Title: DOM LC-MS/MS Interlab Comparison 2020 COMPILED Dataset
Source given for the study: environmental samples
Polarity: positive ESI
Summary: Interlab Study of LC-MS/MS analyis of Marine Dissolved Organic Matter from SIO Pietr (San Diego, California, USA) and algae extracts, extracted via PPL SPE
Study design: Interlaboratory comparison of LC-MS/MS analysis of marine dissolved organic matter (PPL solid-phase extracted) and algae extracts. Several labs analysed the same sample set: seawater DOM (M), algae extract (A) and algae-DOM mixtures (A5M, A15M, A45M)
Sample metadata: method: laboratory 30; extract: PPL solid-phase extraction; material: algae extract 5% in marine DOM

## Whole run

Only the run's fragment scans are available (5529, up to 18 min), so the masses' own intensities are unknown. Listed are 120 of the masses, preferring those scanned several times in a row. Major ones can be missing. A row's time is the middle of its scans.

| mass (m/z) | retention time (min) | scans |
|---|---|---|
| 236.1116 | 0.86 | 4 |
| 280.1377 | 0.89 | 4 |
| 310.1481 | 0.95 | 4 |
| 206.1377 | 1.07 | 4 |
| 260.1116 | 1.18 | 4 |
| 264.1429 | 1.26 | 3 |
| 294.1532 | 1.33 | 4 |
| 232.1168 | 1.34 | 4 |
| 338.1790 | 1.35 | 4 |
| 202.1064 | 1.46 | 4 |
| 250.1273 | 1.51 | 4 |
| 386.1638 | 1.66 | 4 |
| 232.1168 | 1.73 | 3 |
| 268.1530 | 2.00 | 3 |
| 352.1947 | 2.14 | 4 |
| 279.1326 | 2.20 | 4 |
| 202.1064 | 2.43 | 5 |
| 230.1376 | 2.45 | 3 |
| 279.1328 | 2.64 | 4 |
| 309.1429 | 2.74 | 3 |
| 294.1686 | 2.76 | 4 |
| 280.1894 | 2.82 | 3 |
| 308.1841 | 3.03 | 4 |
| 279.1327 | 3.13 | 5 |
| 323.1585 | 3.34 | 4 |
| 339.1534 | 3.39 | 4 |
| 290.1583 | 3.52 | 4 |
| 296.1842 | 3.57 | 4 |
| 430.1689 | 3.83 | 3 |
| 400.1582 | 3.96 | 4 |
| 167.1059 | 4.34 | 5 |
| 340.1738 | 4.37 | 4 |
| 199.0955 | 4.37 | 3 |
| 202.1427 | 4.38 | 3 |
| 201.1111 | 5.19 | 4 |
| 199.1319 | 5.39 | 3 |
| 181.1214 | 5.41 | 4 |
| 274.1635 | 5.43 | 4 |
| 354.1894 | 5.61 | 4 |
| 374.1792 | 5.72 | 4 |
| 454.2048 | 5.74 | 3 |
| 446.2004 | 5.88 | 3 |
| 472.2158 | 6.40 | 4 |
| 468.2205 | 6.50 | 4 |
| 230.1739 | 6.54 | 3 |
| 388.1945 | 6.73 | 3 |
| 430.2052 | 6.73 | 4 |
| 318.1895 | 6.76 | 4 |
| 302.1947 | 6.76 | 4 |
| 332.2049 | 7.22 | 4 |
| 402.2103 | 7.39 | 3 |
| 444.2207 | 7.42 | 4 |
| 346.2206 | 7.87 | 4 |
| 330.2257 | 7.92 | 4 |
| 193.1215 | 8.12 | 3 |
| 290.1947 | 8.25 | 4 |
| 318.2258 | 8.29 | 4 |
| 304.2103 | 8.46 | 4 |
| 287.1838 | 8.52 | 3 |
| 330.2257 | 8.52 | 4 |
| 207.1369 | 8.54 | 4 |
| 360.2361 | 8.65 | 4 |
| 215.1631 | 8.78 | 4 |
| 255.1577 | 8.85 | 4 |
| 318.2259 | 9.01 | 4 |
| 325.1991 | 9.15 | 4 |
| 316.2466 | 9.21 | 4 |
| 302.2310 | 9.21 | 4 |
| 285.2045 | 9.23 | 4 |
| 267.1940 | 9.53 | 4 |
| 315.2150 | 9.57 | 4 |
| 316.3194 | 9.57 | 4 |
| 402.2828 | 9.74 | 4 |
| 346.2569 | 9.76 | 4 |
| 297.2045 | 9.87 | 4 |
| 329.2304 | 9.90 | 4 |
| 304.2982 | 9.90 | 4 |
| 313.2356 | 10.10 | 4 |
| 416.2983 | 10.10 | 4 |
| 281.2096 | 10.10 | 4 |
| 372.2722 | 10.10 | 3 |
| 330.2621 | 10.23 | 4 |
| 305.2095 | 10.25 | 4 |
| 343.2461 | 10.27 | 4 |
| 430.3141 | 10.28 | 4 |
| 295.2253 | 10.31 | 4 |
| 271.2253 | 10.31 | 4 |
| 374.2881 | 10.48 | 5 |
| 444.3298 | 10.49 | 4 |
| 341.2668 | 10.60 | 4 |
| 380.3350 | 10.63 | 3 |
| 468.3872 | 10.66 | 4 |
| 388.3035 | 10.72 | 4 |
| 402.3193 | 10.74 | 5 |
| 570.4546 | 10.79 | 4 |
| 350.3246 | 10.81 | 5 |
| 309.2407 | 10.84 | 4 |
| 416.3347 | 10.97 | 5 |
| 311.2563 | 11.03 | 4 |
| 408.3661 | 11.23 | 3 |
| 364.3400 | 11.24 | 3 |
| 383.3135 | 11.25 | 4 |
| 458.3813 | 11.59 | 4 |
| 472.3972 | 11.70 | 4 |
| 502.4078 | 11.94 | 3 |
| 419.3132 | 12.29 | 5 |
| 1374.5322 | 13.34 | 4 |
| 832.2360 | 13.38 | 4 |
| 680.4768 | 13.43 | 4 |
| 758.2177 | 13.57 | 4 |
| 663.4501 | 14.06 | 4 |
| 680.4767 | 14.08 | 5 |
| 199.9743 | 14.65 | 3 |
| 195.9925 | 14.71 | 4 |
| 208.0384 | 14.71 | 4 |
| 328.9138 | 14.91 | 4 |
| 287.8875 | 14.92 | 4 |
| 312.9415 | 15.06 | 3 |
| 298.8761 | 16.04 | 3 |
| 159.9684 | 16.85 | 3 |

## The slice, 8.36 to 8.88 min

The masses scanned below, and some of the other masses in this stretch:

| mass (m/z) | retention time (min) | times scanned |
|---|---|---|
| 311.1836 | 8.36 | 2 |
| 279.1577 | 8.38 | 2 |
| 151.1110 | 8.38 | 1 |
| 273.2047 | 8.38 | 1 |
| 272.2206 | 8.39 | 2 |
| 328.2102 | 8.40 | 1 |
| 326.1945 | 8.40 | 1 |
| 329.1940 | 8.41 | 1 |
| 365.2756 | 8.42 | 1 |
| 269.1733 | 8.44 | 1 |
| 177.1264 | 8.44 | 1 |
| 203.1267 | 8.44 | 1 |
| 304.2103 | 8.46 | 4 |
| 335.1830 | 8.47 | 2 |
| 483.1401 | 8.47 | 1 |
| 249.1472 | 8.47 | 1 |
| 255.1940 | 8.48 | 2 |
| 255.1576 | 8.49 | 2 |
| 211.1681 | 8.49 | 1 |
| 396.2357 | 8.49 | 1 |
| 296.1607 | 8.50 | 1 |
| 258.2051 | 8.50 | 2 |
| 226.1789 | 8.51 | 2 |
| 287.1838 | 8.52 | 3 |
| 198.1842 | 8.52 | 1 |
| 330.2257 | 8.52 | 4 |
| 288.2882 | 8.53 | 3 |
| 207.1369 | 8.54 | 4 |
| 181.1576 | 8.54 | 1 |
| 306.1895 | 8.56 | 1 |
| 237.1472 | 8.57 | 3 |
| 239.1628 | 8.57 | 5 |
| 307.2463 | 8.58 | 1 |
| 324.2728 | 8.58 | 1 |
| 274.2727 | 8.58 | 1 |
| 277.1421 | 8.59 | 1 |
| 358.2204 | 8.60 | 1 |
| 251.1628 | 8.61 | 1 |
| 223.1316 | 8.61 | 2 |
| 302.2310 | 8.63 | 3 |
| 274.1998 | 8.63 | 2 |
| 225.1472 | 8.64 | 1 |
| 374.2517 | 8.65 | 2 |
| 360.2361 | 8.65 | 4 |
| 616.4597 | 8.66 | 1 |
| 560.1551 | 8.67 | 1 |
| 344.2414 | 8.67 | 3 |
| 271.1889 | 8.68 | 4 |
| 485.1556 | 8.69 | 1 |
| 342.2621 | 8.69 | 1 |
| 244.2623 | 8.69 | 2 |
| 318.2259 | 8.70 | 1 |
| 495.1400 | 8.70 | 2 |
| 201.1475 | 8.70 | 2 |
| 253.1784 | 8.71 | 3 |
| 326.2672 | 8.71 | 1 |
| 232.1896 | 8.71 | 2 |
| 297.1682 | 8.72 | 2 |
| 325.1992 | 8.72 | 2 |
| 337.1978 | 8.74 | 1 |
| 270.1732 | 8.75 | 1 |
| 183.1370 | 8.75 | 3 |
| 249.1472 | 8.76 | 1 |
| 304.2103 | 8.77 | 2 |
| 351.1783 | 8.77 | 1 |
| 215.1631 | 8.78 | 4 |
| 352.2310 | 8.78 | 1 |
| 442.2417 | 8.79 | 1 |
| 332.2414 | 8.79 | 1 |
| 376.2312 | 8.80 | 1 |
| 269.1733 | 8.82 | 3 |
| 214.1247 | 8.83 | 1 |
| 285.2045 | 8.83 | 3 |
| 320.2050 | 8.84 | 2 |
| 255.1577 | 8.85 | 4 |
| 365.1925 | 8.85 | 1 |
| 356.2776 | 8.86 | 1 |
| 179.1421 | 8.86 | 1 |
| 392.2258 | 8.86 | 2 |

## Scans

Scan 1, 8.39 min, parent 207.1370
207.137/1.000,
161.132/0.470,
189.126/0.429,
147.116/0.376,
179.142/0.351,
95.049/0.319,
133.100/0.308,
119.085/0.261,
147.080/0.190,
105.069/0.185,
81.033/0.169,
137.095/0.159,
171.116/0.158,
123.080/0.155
Composition C13H19O2+; not identified further. Estimated probability 1.00.
Assigned peaks:
- 81.033 C5H5O+
- 95.049 C6H7O+
- 105.069 C8H9+
- 119.085 C9H11+ (loss of C4H8O2)
- 123.080 C8H11O+ (loss of C5H8O)
- 133.100 C10H13+ (loss of C3H6O2)
- 137.095 C9H13O+ (loss of C4H6O)
- 147.080 C10H11O+ (loss of C3H8O)
- 147.116 C11H15+ (loss of C2H4O2)
- 161.132 C12H17+ (loss of CH2O2)
- 171.116 C13H15+ (loss of 2 H2O)
- 179.142 C12H19O+ (loss of CO)
- 189.126 C13H17O+ (loss of H2O)
- 207.137 C13H19O2+ precursor

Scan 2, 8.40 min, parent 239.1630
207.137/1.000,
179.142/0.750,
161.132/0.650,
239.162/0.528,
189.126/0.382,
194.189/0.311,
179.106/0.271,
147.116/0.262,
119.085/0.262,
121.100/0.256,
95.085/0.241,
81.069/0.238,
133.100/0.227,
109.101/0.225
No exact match. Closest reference: Methyl jasmonate, CCC=CCC1C(=O)CCC1CC(=O)OC ([M+H]+ 225.1485), shifted by +14.0157 (+CH2). Formula C14H22O3, [M+H]+. Probably one more CH2 (methylated form or homolog); the site is not known. The scaffold is a hypothesis.
Assigned peaks:
- 81.069 C6H9+
- 95.085 C7H11+
- 109.101 C8H13+
- 119.085 C9H11+
- 121.100 C9H13+
- 133.100 C10H13+
- 147.116 C11H15+ (loss of C3H8O3)
- 161.132 C12H17+ (loss of C2H6O3)
- 179.106 C11H15O2+ (loss of C3H8O)
- 179.142 C12H19O+ (loss of C2H4O2)
- 189.126 C13H17O+
- 207.137 C13H19O2+ (loss of CH4O)
- 239.162 C14H23O3+ precursor

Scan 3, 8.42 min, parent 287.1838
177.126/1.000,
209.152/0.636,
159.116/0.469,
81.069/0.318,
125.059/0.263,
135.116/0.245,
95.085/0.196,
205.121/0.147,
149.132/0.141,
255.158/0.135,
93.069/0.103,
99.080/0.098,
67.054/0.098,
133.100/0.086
C15H27O5+; most likely C15H26O5 as [M+H]+. No structure assigned. Estimated probability 0.97.
Assigned peaks:
- 67.054 C5H7+
- 81.069 C6H9+
- 93.069 C7H9+
- 95.085 C7H11+
- 99.080 C6H11O+
- 125.059 C7H9O2+
- 133.100 C10H13+
- 135.116 C10H15+
- 149.132 C11H17+
- 159.116 C12H15+
- 177.126 C12H17O+
- 205.121 C13H17O2+
- 209.152 C13H21O2+ (loss of C2H6O3)
- 255.158 C14H23O4+ (loss of CH4O)

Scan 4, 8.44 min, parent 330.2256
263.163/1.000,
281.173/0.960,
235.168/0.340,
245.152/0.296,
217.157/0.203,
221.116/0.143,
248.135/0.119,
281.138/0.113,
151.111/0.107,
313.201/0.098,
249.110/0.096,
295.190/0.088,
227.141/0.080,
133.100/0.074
C17H32NO5+; most likely C17H28O5 as [M+NH4]+. No structure assigned. Estimated probability 0.97.
Assigned peaks:
- 133.100 C10H13+
- 151.111 C10H15O+
- 217.157 C15H21O+
- 227.141 C16H19O+
- 235.168 C15H23O2+
- 245.152 C16H21O2+
- 263.163 C16H23O3+
- 281.173 C16H25O4+

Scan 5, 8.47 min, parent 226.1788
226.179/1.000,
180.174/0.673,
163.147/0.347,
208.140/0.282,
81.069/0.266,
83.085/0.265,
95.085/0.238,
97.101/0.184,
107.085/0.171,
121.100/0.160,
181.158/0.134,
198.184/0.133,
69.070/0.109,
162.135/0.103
Composition C13H24NO2+; not identified further. Estimated probability 1.00.
Possible structures (probability):
- 13-amino-13-oxotridecanoic acid, NC(=O)CCCCCCCCCCCC(=O)O as [M+H-H2O]+ (in silico): 9%
- azacyclotetradecane-2,14-dione, O=C1CCCCCCCCCCCC(=O)N1 as [M+H]+: 3%
- 12-(methylamino)-12-oxododecanoic acid, CNC(=O)CCCCCCCCCCC(=O)O as [M+H-H2O]+: 3%
- none of these: 85%
Assigned peaks:
- 69.070 C5H9+
- 81.069 C6H9+
- 83.085 C6H11+
- 95.085 C7H11+
- 97.101 C7H13+
- 107.085 C8H11+
- 121.100 C9H13+
- 163.147 C12H19+ (loss of CH5NO2)
- 180.174 C12H22N+ (loss of CH2O2)
- 181.158 C12H21O+ (loss of CH3NO)
- 198.184 C12H24NO+ (loss of CO)
- 226.179 C13H24NO2+ precursor

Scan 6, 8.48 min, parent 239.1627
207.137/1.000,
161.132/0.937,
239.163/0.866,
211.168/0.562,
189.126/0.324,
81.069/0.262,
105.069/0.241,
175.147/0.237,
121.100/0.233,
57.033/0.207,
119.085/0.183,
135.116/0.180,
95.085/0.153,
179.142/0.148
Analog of Methyl jasmonate (CCC=CCC1C(=O)CCC1CC(=O)OC); mass difference +14.0157, +CH2. Likely C14H22O3, observed as [M+H]+. The link is tentative.
Assigned peaks:
- 57.033 C3H5O+
- 81.069 C6H9+
- 95.085 C7H11+
- 105.069 C8H9+
- 119.085 C9H11+
- 121.100 C9H13+
- 135.116 C10H15+
- 161.132 C12H17+ (loss of C2H6O3)
- 175.147 C13H19+ (loss of CH2O2 + H2O)
- 179.142 C12H19O+ (loss of C2H4O2)
- 189.126 C13H17O+
- 207.137 C13H19O2+ (loss of CH4O)
- 239.163 C14H23O3+ precursor

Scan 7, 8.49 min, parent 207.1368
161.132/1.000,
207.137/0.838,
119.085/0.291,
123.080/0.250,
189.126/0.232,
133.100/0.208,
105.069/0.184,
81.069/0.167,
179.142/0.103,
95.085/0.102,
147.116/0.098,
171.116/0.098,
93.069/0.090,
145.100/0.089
Composition C13H19O2+; not identified further. Estimated probability 1.00.
Assigned peaks:
- 81.069 C6H9+
- 93.069 C7H9+
- 95.085 C7H11+
- 105.069 C8H9+
- 119.085 C9H11+ (loss of C4H8O2)
- 123.080 C8H11O+ (loss of C5H8O)
- 133.100 C10H13+ (loss of C3H6O2)
- 145.100 C11H13+ (loss of C2H6O2)
- 147.116 C11H15+ (loss of C2H4O2)
- 161.132 C12H17+ (loss of CH2O2)
- 171.116 C13H15+ (loss of 2 H2O)
- 179.142 C12H19O+ (loss of CO)
- 189.126 C13H17O+ (loss of H2O)
- 207.137 C13H19O2+ precursor

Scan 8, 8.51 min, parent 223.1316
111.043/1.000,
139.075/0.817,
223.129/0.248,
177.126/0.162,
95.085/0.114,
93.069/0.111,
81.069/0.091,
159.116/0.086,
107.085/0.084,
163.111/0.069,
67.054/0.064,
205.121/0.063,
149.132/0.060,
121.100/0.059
Composition C13H19O3+; not identified further. Estimated probability 1.00.
Assigned peaks:
- 67.054 C5H7+
- 81.069 C6H9+
- 93.069 C7H9+
- 95.085 C7H11+
- 107.085 C8H11+
- 111.043 C6H7O2+
- 121.100 C9H13+
- 139.075 C8H11O2+ (loss of C5H8O)
- 149.132 C11H17+ (loss of C2H2O3)
- 159.116 C12H15+ (loss of CH2O2 + H2O)
- 163.111 C11H15O+ (loss of C2H4O2)
- 177.126 C12H17O+ (loss of CH2O2)
- 205.121 C13H17O2+ (loss of H2O)
- 223.129 C13H19O3+ precursor

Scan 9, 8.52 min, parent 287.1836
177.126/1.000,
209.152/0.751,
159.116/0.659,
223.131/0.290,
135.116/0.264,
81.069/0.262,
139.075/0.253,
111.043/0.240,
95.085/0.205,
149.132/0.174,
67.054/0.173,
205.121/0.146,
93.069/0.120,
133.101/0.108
C15H27O5+; most likely C15H26O5 as [M+H]+. No structure assigned. Estimated probability 0.95.
Assigned peaks:
- 67.054 C5H7+
- 81.069 C6H9+
- 93.069 C7H9+
- 95.085 C7H11+
- 111.043 C6H7O2+
- 133.101 C10H13+
- 135.116 C10H15+
- 139.075 C8H11O2+
- 149.132 C11H17+
- 159.116 C12H15+
- 177.126 C12H17O+
- 205.121 C13H17O2+
- 209.152 C13H21O2+ (loss of C2H6O3)
- 223.131 C13H19O3+

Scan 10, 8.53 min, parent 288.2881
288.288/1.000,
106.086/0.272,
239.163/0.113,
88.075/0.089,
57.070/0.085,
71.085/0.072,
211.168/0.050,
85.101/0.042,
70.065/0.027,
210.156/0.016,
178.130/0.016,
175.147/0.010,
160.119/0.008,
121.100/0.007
Composition C17H38NO2+; not identified further. Estimated probability 0.99.
Assigned peaks:
- 57.070 C4H9+
- 71.085 C5H11+
- 85.101 C6H13+
- 288.288 C17H38NO2+ precursor

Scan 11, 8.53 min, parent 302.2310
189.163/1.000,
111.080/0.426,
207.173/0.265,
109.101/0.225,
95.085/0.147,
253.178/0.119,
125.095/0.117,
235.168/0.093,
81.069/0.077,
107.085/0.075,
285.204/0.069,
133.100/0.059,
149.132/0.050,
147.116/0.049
Composition C16H32NO4+; not identified further. Estimated probability 1.00.
Assigned peaks:
- 81.069 C6H9+
- 95.085 C7H11+
- 107.085 C8H11+
- 109.101 C8H13+
- 111.080 C7H11O+
- 125.095 C8H13O+
- 133.100 C10H13+
- 147.116 C11H15+
- 149.132 C11H17+
- 189.163 C14H21+
- 207.173 C14H23O+
- 235.168 C15H23O2+
- 253.178 C15H25O3+
- 285.204 C16H29O4+ (loss of NH3)

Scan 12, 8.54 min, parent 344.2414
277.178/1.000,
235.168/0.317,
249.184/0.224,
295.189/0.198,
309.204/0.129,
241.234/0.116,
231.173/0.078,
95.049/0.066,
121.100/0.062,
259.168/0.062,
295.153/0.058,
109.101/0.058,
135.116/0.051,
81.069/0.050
C18H34NO5+; most likely C18H30O5 as [M+NH4]+. No structure assigned. Estimated probability 0.98.
Assigned peaks:
- 81.069 C6H9+
- 95.049 C6H7O+
- 109.101 C8H13+
- 121.100 C9H13+
- 135.116 C10H15+
- 231.173 C16H23O+
- 235.168 C15H23O2+
- 249.184 C16H25O2+
- 259.168 C17H23O2+
- 277.178 C17H25O3+
- 295.189 C17H27O4+
- 309.204 C18H29O4+ (loss of H2O + NH3)

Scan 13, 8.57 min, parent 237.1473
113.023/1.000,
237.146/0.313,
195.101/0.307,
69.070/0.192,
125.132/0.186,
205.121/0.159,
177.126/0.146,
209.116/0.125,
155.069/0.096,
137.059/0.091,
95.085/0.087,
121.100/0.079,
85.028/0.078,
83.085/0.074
Composition C14H21O3+; not identified further. Estimated probability 0.99.
Assigned peaks:
- 69.070 C5H9+
- 83.085 C6H11+
- 85.028 C4H5O2+
- 95.085 C7H11+
- 113.023 C5H5O3+
- 121.100 C9H13+
- 125.132 C9H17+
- 137.059 C8H9O2+
- 155.069 C8H11O3+ (loss of C6H10)
- 177.126 C12H17O+ (loss of C2H4O2)
- 195.101 C11H15O3+ (loss of C3H6)
- 205.121 C13H17O2+ (loss of CH4O)
- 209.116 C12H17O3+ (loss of C2H4)
- 237.146 C14H21O3+ precursor

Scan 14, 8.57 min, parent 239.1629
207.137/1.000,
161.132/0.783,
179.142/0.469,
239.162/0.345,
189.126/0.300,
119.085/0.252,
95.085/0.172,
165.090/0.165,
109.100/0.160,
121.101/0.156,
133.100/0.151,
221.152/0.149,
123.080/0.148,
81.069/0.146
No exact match. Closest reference: Methyl jasmonate, CCC=CCC1C(=O)CCC1CC(=O)OC ([M+H]+ 225.1485), shifted by +14.0157 (+CH2). So [M+H]+ of C14H22O3. Most simply one more CH2 (methylated form or homolog), position undetermined. The scaffold is a hypothesis.
Assigned peaks:
- 81.069 C6H9+
- 95.085 C7H11+
- 109.100 C8H13+
- 119.085 C9H11+
- 121.101 C9H13+
- 123.080 C8H11O+
- 133.100 C10H13+
- 161.132 C12H17+ (loss of C2H6O3)
- 165.090 C10H13O2+ (loss of C4H10O)
- 179.142 C12H19O+ (loss of C2H4O2)
- 189.126 C13H17O+
- 207.137 C13H19O2+ (loss of CH4O)
- 221.152 C14H21O2+ (loss of H2O)
- 239.162 C14H23O3+ precursor

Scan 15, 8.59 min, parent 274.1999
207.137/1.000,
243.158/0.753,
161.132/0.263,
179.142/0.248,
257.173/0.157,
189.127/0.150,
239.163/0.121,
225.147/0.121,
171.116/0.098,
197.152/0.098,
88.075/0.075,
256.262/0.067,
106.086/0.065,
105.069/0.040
Composition C14H28NO4+; not identified further. Estimated probability 1.00.
Assigned peaks:
- 105.069 C8H9+
- 161.132 C12H17+
- 171.116 C13H15+
- 179.142 C12H19O+
- 189.127 C13H17O+
- 197.152 C12H21O2+ (loss of C2H7NO2)
- 207.137 C13H19O2+
- 225.147 C13H21O3+
- 239.163 C14H23O3+ (loss of H2O + NH3)
- 243.158 C13H23O4+ (loss of CH5N)
- 257.173 C14H25O4+ (loss of NH3)

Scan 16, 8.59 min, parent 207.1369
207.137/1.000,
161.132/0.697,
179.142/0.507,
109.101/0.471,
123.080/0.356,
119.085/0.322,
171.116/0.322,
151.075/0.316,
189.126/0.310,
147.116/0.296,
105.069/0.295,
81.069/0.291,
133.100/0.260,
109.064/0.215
Composition C13H19O2+; not identified further. Estimated probability 1.00.
Assigned peaks:
- 81.069 C6H9+
- 105.069 C8H9+
- 109.064 C7H9O+ (loss of C6H10O)
- 109.101 C8H13+ (loss of C5H6O2)
- 119.085 C9H11+ (loss of C4H8O2)
- 123.080 C8H11O+ (loss of C5H8O)
- 133.100 C10H13+ (loss of C3H6O2)
- 147.116 C11H15+ (loss of C2H4O2)
- 151.075 C9H11O2+ (loss of C4H8)
- 161.132 C12H17+ (loss of CH2O2)
- 171.116 C13H15+ (loss of 2 H2O)
- 179.142 C12H19O+ (loss of CO)
- 189.126 C13H17O+ (loss of H2O)
- 207.137 C13H19O2+ precursor

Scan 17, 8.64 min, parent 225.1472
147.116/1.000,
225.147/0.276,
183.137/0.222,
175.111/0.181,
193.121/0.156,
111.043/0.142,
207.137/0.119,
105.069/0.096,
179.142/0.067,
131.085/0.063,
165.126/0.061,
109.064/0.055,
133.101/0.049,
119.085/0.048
Composition C13H21O3+; not identified further. Estimated probability 1.00.
Assigned peaks:
- 105.069 C8H9+
- 109.064 C7H9O+
- 111.043 C6H7O2+
- 119.085 C9H11+
- 131.085 C10H11+
- 133.101 C10H13+ (loss of C3H8O3)
- 147.116 C11H15+ (loss of C2H6O3)
- 165.126 C11H17O+ (loss of C2H4O2)
- 175.111 C12H15O+
- 179.142 C12H19O+ (loss of CH2O2)
- 183.137 C11H19O2+ (loss of C2H2O)
- 193.121 C12H17O2+ (loss of CH4O)
- 207.137 C13H19O2+ (loss of H2O)
- 225.147 C13H21O3+ precursor

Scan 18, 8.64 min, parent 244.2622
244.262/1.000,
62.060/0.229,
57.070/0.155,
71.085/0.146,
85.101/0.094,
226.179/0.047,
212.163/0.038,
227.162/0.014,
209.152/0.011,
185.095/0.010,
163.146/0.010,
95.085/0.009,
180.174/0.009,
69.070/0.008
C15H34NO+; most likely C15H33NO as [M+H]+. No structure assigned. Estimated probability 0.96.
Possible structures for C15H33NO [M+H]+ (probability):
- 2-(tridecan-2-ylamino)ethanol, CCCCCCCCCCCC(C)NCCO: 15%
- none of these: 85%
Assigned peaks:
- 57.070 C4H9+
- 62.060 C2H8NO+
- 71.085 C5H11+
- 85.101 C6H13+
- 244.262 C15H34NO+ precursor

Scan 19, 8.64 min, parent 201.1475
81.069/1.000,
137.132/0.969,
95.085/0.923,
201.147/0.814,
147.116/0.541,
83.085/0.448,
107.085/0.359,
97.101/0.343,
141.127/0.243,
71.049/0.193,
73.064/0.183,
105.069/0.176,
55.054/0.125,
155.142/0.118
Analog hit: Brassylic acid | O=C(O)CCCCCCCCCCCC(=O)O | [M+H-H2O]+ | delta -26.0157 | -C2H2. That gives C11H21O3+. The formula is firmer than the structure.
Assigned peaks:
- 55.054 C4H7+
- 71.049 C4H7O+
- 73.064 C4H9O+
- 81.069 C6H9+
- 83.085 C6H11+
- 95.085 C7H11+
- 97.101 C7H13+
- 105.069 C8H9+
- 107.085 C8H11+
- 137.132 C10H17+ (loss of CH2O2 + H2O)
- 147.116 C11H15+ (loss of 3 H2O)
- 155.142 C10H19O+ (loss of CH2O2)
- 201.147 C11H21O3+ precursor

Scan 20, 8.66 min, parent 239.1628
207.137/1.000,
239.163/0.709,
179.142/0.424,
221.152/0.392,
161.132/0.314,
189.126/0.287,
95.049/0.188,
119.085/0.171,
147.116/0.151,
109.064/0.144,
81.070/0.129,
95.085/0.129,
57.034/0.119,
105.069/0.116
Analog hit: Methyl jasmonate | CCC=CCC1C(=O)CCC1CC(=O)OC | [M+H]+ | delta +14.0157 | +CH2. So [M+H]+ of C14H22O3. Most simply one more CH2 (methylated form or homolog), position undetermined. The link is tentative.
Assigned peaks:
- 57.034 C3H5O+
- 81.070 C6H9+
- 95.049 C6H7O+
- 95.085 C7H11+
- 105.069 C8H9+
- 109.064 C7H9O+
- 119.085 C9H11+
- 147.116 C11H15+ (loss of C3H8O3)
- 161.132 C12H17+ (loss of C2H6O3)
- 179.142 C12H19O+ (loss of C2H4O2)
- 189.126 C13H17O+
- 207.137 C13H19O2+ (loss of CH4O)
- 221.152 C14H21O2+ (loss of H2O)
- 239.163 C14H23O3+ precursor

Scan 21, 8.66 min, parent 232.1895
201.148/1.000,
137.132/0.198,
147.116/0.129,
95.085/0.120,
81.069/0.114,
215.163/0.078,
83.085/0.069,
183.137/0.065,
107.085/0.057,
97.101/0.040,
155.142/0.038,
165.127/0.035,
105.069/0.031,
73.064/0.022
Composition C12H26NO3+; not identified further. Estimated probability 1.00.
Assigned peaks:
- 81.069 C6H9+
- 83.085 C6H11+
- 95.085 C7H11+
- 97.101 C7H13+
- 107.085 C8H11+
- 137.132 C10H17+
- 147.116 C11H15+
- 183.137 C11H19O2+
- 201.148 C11H21O3+ (loss of CH5N)
- 215.163 C12H23O3+ (loss of NH3)

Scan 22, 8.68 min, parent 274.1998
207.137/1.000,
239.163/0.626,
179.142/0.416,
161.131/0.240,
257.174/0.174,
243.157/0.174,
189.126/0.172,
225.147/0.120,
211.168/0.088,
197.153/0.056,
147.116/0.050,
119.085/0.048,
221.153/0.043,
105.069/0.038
Composition C14H28NO4+; not identified further. Estimated probability 1.00.
Assigned peaks:
- 119.085 C9H11+
- 147.116 C11H15+
- 161.131 C12H17+
- 179.142 C12H19O+
- 189.126 C13H17O+
- 197.153 C12H21O2+ (loss of C2H7NO2)
- 207.137 C13H19O2+
- 211.168 C13H23O2+ (loss of CH5NO2)
- 221.153 C14H21O2+ (loss of 2 H2O + NH3)
- 225.147 C13H21O3+
- 239.163 C14H23O3+ (loss of H2O + NH3)
- 243.157 C13H23O4+ (loss of CH5N)
- 257.174 C14H25O4+ (loss of NH3)

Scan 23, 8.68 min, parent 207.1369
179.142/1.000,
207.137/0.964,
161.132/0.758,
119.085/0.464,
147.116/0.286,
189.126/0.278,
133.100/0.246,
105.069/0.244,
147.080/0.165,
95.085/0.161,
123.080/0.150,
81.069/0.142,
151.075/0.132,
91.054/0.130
Composition C13H19O2+; not identified further. Estimated probability 1.00.
Assigned peaks:
- 81.069 C6H9+
- 91.054 C7H7+
- 95.085 C7H11+
- 105.069 C8H9+
- 119.085 C9H11+ (loss of C4H8O2)
- 123.080 C8H11O+ (loss of C5H8O)
- 133.100 C10H13+ (loss of C3H6O2)
- 147.080 C10H11O+ (loss of C3H8O)
- 147.116 C11H15+ (loss of C2H4O2)
- 151.075 C9H11O2+ (loss of C4H8)
- 161.132 C12H17+ (loss of CH2O2)
- 179.142 C12H19O+ (loss of CO)
- 189.126 C13H17O+ (loss of H2O)
- 207.137 C13H19O2+ precursor

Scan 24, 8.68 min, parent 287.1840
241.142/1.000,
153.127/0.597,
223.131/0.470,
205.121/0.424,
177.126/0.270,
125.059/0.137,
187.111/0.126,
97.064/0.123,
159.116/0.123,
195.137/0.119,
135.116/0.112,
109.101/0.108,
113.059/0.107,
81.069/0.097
C15H27O5+; most likely C15H26O5 as [M+H]+. No structure assigned. Estimated probability 0.99.
Assigned peaks:
- 81.069 C6H9+
- 97.064 C6H9O+
- 109.101 C8H13+
- 113.059 C6H9O2+
- 125.059 C7H9O2+
- 135.116 C10H15+
- 153.127 C10H17O+
- 159.116 C12H15+
- 177.126 C12H17O+
- 187.111 C13H15O+
- 195.137 C12H19O2+ (loss of C3H8O3)
- 205.121 C13H17O2+
- 223.131 C13H19O3+
- 241.142 C13H21O4+ (loss of C2H6O)

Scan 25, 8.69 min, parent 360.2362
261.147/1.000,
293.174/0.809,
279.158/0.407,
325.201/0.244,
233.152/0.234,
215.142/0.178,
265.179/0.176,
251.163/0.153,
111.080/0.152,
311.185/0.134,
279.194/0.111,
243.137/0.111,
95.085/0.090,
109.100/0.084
C18H34NO6+; most likely C18H30O6 as [M+NH4]+. No structure assigned. Estimated probability 0.97.
Assigned peaks:
- 95.085 C7H11+
- 109.100 C8H13+
- 111.080 C7H11O+
- 215.142 C15H19O+
- 233.152 C15H21O2+
- 243.137 C16H19O2+
- 251.163 C15H23O3+
- 261.147 C16H21O3+
- 265.179 C16H25O3+
- 279.158 C16H23O4+
- 279.194 C17H27O3+
- 293.174 C17H25O4+

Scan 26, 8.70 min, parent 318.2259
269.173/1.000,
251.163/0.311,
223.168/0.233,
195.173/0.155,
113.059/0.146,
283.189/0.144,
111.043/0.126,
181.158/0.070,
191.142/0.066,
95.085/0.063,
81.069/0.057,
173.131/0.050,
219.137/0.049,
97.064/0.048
Composition C16H32NO5+; not identified further. Estimated probability 1.00.
Assigned peaks:
- 81.069 C6H9+
- 95.085 C7H11+
- 97.064 C6H9O+
- 111.043 C6H7O2+
- 113.059 C6H9O2+
- 173.131 C13H17+
- 181.158 C12H21O+
- 191.142 C13H19O+
- 195.173 C13H23O+
- 219.137 C14H19O2+
- 223.168 C14H23O2+
- 251.163 C15H23O3+
- 269.173 C15H25O4+
- 283.189 C16H27O4+ (loss of H2O + NH3)

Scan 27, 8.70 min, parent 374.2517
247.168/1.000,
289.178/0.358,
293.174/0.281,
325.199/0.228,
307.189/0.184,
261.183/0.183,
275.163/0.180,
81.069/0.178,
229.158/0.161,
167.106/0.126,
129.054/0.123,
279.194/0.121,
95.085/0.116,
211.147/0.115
C19H36NO6+; most likely C19H32O6 as [M+NH4]+. No structure assigned. Estimated probability 0.99.
Assigned peaks:
- 81.069 C6H9+
- 95.085 C7H11+
- 129.054 C6H9O3+
- 167.106 C10H15O2+
- 211.147 C16H19+
- 229.158 C16H21O+
- 247.168 C16H23O2+
- 261.183 C17H25O2+
- 275.163 C17H23O3+
- 279.194 C17H27O3+
- 289.178 C18H25O3+
- 293.174 C17H25O4+
- 307.189 C18H27O4+
- 325.199 C18H29O5+

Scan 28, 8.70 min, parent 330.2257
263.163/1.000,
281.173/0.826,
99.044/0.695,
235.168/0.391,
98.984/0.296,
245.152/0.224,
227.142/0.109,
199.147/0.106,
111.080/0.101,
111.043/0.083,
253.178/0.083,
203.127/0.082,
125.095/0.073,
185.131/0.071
C17H32NO5+; most likely C17H28O5 as [M+NH4]+. No structure assigned. Estimated probability 0.98.
Assigned peaks:
- 99.044 C5H7O2+
- 111.043 C6H7O2+
- 111.080 C7H11O+
- 125.095 C8H13O+
- 185.131 C14H17+
- 199.147 C15H19+
- 203.127 C10H19O4+
- 227.142 C16H19O+
- 235.168 C15H23O2+
- 245.152 C16H21O2+
- 253.178 C15H25O3+ (loss of C2H7NO2)
- 263.163 C16H23O3+
- 281.173 C16H25O4+

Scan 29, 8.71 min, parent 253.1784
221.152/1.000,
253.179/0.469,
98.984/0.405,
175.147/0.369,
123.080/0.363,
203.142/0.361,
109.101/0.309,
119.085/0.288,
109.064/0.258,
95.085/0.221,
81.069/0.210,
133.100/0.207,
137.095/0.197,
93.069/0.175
Composition C15H25O3+; not identified further. Estimated probability 1.00.
Assigned peaks:
- 81.069 C6H9+
- 93.069 C7H9+
- 95.085 C7H11+
- 109.064 C7H9O+
- 109.101 C8H13+
- 119.085 C9H11+
- 123.080 C8H11O+
- 133.100 C10H13+
- 137.095 C9H13O+
- 175.147 C13H19+ (loss of C2H6O3)
- 203.142 C14H19O+
- 221.152 C14H21O2+ (loss of CH4O)
- 253.179 C15H25O3+ precursor

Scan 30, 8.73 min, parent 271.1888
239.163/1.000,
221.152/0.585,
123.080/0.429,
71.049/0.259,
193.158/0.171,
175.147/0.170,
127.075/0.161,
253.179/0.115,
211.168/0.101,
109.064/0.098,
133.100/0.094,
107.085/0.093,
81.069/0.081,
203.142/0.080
C15H27O4+; most likely C15H26O4 as [M+H]+. No structure assigned. Estimated probability 0.95.
Assigned peaks:
- 71.049 C4H7O+
- 81.069 C6H9+
- 107.085 C8H11+
- 109.064 C7H9O+
- 123.080 C8H11O+
- 127.075 C7H11O2+
- 133.100 C10H13+
- 175.147 C13H19+
- 193.158 C13H21O+ (loss of C2H6O3)
- 203.142 C14H19O+
- 211.168 C13H23O2+ (loss of C2H4O2)
- 221.152 C14H21O2+
- 239.163 C14H23O3+ (loss of CH4O)
- 253.179 C15H25O3+ (loss of H2O)

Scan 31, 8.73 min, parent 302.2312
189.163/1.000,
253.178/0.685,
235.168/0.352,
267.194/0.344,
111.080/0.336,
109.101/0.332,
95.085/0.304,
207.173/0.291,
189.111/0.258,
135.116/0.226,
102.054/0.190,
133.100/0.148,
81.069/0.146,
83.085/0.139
Composition C16H32NO4+; not identified further. Estimated probability 1.00.
Assigned peaks:
- 81.069 C6H9+
- 83.085 C6H11+
- 95.085 C7H11+
- 109.101 C8H13+
- 111.080 C7H11O+
- 133.100 C10H13+
- 135.116 C10H15+
- 189.111 C9H17O4+
- 189.163 C14H21+
- 207.173 C14H23O+
- 235.168 C15H23O2+
- 253.178 C15H25O3+
- 267.194 C16H27O3+ (loss of H2O + NH3)

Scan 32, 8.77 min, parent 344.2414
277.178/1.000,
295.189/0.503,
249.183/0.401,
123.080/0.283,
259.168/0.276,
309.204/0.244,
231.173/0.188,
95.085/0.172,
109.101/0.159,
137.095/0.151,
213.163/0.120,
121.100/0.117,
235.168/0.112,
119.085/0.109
Composition C18H34NO5+; not identified further. Estimated probability 1.00.
Assigned peaks:
- 95.085 C7H11+
- 109.101 C8H13+
- 119.085 C9H11+
- 121.100 C9H13+
- 123.080 C8H11O+
- 137.095 C9H13O+
- 213.163 C16H21+
- 231.173 C16H23O+
- 235.168 C15H23O2+
- 249.183 C16H25O2+
- 259.168 C17H23O2+
- 277.178 C17H25O3+
- 295.189 C17H27O4+
- 309.204 C18H29O4+ (loss of H2O + NH3)

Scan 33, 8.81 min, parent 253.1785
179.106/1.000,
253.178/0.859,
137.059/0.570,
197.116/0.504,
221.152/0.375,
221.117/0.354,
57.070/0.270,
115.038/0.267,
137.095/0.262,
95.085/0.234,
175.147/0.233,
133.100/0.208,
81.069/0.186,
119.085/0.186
Composition C15H25O3+; not identified further. Estimated probability 1.00.
Assigned peaks:
- 57.070 C4H9+
- 81.069 C6H9+
- 95.085 C7H11+
- 115.038 C5H7O3+
- 119.085 C9H11+
- 133.100 C10H13+
- 137.059 C8H9O2+
- 137.095 C9H13O+
- 175.147 C13H19+ (loss of C2H6O3)
- 179.106 C11H15O2+ (loss of C4H10O)
- 197.116 C11H17O3+ (loss of C4H8)
- 221.152 C14H21O2+ (loss of CH4O)
- 253.178 C15H25O3+ precursor

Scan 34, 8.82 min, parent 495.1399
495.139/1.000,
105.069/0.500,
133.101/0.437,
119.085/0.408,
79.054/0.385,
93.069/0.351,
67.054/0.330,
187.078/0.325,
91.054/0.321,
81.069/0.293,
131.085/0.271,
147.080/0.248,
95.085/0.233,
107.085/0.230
Level 4: C25H28O8 | [M+K]+.
Assigned peaks:
- 67.054 C5H7+
- 79.054 C6H7+
- 81.069 C6H9+
- 91.054 C7H7+
- 93.069 C7H9+
- 95.085 C7H11+
- 105.069 C8H9+
- 107.085 C8H11+
- 119.085 C9H11+
- 131.085 C10H11+
- 133.101 C10H13+
- 147.080 C10H11O+
- 495.139 C25H28KO8+ precursor

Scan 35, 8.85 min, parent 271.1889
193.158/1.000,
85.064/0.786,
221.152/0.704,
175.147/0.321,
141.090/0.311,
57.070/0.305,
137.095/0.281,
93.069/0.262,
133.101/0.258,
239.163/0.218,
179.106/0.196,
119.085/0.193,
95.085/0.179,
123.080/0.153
C15H27O4+; most likely C15H26O4 as [M+H]+. No structure assigned. Estimated probability 0.97.
Assigned peaks:
- 57.070 C4H9+
- 85.064 C5H9O+
- 93.069 C7H9+
- 95.085 C7H11+
- 119.085 C9H11+
- 123.080 C8H11O+
- 133.101 C10H13+
- 137.095 C9H13O+
- 141.090 C8H13O2+
- 175.147 C13H19+
- 193.158 C13H21O+ (loss of C2H6O3)
- 221.152 C14H21O2+
- 239.163 C14H23O3+ (loss of CH4O)

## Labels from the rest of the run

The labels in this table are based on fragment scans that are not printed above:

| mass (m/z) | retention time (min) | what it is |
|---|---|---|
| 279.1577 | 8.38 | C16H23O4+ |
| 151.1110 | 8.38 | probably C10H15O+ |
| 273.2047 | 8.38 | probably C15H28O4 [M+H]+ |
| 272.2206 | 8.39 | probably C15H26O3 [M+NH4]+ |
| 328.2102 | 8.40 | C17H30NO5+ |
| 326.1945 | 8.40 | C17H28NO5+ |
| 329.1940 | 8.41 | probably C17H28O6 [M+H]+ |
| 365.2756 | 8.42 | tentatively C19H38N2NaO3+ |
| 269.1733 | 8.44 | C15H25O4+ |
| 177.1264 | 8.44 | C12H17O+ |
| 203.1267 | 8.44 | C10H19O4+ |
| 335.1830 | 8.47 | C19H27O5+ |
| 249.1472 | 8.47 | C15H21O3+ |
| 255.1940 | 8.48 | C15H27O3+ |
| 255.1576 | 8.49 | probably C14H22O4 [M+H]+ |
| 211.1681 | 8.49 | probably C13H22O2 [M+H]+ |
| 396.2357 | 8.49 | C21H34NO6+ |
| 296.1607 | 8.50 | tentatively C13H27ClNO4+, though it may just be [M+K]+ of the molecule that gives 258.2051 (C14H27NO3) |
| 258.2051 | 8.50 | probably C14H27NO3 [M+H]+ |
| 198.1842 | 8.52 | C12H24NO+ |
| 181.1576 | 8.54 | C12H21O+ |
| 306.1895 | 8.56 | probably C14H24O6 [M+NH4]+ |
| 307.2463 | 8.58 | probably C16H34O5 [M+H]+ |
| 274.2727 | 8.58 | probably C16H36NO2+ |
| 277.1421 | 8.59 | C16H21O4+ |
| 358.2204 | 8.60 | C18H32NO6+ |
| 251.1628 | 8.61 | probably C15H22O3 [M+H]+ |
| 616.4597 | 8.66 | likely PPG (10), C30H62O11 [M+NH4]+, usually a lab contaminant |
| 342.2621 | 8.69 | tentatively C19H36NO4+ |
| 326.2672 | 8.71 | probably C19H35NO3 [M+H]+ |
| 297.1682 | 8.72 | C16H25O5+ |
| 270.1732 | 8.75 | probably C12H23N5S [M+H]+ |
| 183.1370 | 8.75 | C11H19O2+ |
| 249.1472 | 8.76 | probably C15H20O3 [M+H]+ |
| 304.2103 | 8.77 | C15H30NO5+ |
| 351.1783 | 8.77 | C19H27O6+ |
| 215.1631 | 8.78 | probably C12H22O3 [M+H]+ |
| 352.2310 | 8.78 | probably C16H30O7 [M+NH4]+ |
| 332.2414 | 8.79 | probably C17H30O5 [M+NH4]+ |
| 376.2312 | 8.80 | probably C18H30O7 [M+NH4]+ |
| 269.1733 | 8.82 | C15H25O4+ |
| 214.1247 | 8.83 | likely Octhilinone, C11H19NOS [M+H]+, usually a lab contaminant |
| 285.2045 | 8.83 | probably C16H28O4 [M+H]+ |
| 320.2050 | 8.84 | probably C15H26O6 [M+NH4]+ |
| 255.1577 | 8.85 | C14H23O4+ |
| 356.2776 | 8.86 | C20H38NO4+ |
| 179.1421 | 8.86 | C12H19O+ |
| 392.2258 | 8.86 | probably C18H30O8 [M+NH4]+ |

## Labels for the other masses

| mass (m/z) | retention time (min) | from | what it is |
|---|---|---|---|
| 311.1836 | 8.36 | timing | probably [M+H-H2O]+ of the molecule that gives 329.1940 (C17H28O6) |
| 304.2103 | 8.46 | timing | probably [M+NH4]+ of the molecule that gives 287.1838 (C15H26O5) |
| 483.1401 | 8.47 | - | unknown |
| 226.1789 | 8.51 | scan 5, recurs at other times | C13H24NO2+ (perhaps background, or a peak's tail) |
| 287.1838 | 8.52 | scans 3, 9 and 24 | probably C15H26O5 [M+H]+ |
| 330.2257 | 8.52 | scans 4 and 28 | probably C17H28O5 [M+NH4]+ |
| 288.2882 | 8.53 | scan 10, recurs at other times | C17H38NO2+ (perhaps background, or a peak's tail) |
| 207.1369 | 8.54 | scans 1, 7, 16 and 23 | C13H19O2+ |
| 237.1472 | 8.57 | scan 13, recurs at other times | C14H21O3+ (perhaps background, or a peak's tail) |
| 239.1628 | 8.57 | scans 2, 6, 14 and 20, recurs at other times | probably C14H22O3 [M+H]+ (perhaps background, or a peak's tail) |
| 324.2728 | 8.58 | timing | probably [M+NH4]+ of the molecule that gives 307.2463 (C16H34O5) |
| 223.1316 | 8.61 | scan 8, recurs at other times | C13H19O3+ (perhaps background, or a peak's tail) |
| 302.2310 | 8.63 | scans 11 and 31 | C16H32NO4+ |
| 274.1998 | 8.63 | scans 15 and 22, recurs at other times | C14H28NO4+ (perhaps background, or a peak's tail) |
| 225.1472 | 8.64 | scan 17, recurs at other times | C13H21O3+ (perhaps background, or a peak's tail) |
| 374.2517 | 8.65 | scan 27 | probably C19H32O6 [M+NH4]+ |
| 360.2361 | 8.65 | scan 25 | probably C18H30O6 [M+NH4]+ |
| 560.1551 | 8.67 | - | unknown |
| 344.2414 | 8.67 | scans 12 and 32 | probably C18H30O5 [M+NH4]+ |
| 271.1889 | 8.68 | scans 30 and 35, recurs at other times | probably C15H26O4 [M+H]+ (perhaps background, or a peak's tail) |
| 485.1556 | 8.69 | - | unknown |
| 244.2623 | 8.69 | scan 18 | probably C15H33NO [M+H]+ |
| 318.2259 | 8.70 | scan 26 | C16H32NO5+ |
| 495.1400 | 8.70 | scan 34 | probably C25H28O8 [M+K]+ |
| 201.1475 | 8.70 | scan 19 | C11H21O3+ |
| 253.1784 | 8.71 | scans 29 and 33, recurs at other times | C15H25O3+ (perhaps background, or a peak's tail) |
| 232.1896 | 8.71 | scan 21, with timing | probably [M+NH4]+ of the molecule that gives 215.1631 (C12H22O3) |
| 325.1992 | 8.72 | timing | probably [M+H-H2O]+ of the molecule that gives 360.2361 (C18H30O6) |
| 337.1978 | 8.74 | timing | probably [M+Na]+ of the molecule that gives 332.2414 (C17H30O5) |
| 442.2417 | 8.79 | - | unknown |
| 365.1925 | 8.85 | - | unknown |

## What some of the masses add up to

- At 8.41 min, 2 masses probably come from one molecule, C17H28O6: 329.1940 [M+H]+ and 311.1836 [M+H-H2O]+.
- At 8.52 min, 2 masses probably come from one molecule, C15H26O5: 287.1838 [M+H]+ and 304.2103 [M+NH4]+.
- At 8.58 min, 2 masses probably come from one molecule, C16H34O5: 307.2463 [M+H]+ and 324.2728 [M+NH4]+.
- At 8.65 min, 2 masses probably come from one molecule, C18H30O6: 360.2361 [M+NH4]+ and 325.1992 [M+H-H2O]+.
- At 8.78 min, 2 masses probably come from one molecule, C12H22O3: 215.1631 [M+H]+ and 232.1896 [M+NH4]+.
- At 8.79 min, 2 masses probably come from one molecule, C17H30O5: 332.2414 [M+NH4]+ and 337.1978 [M+Na]+.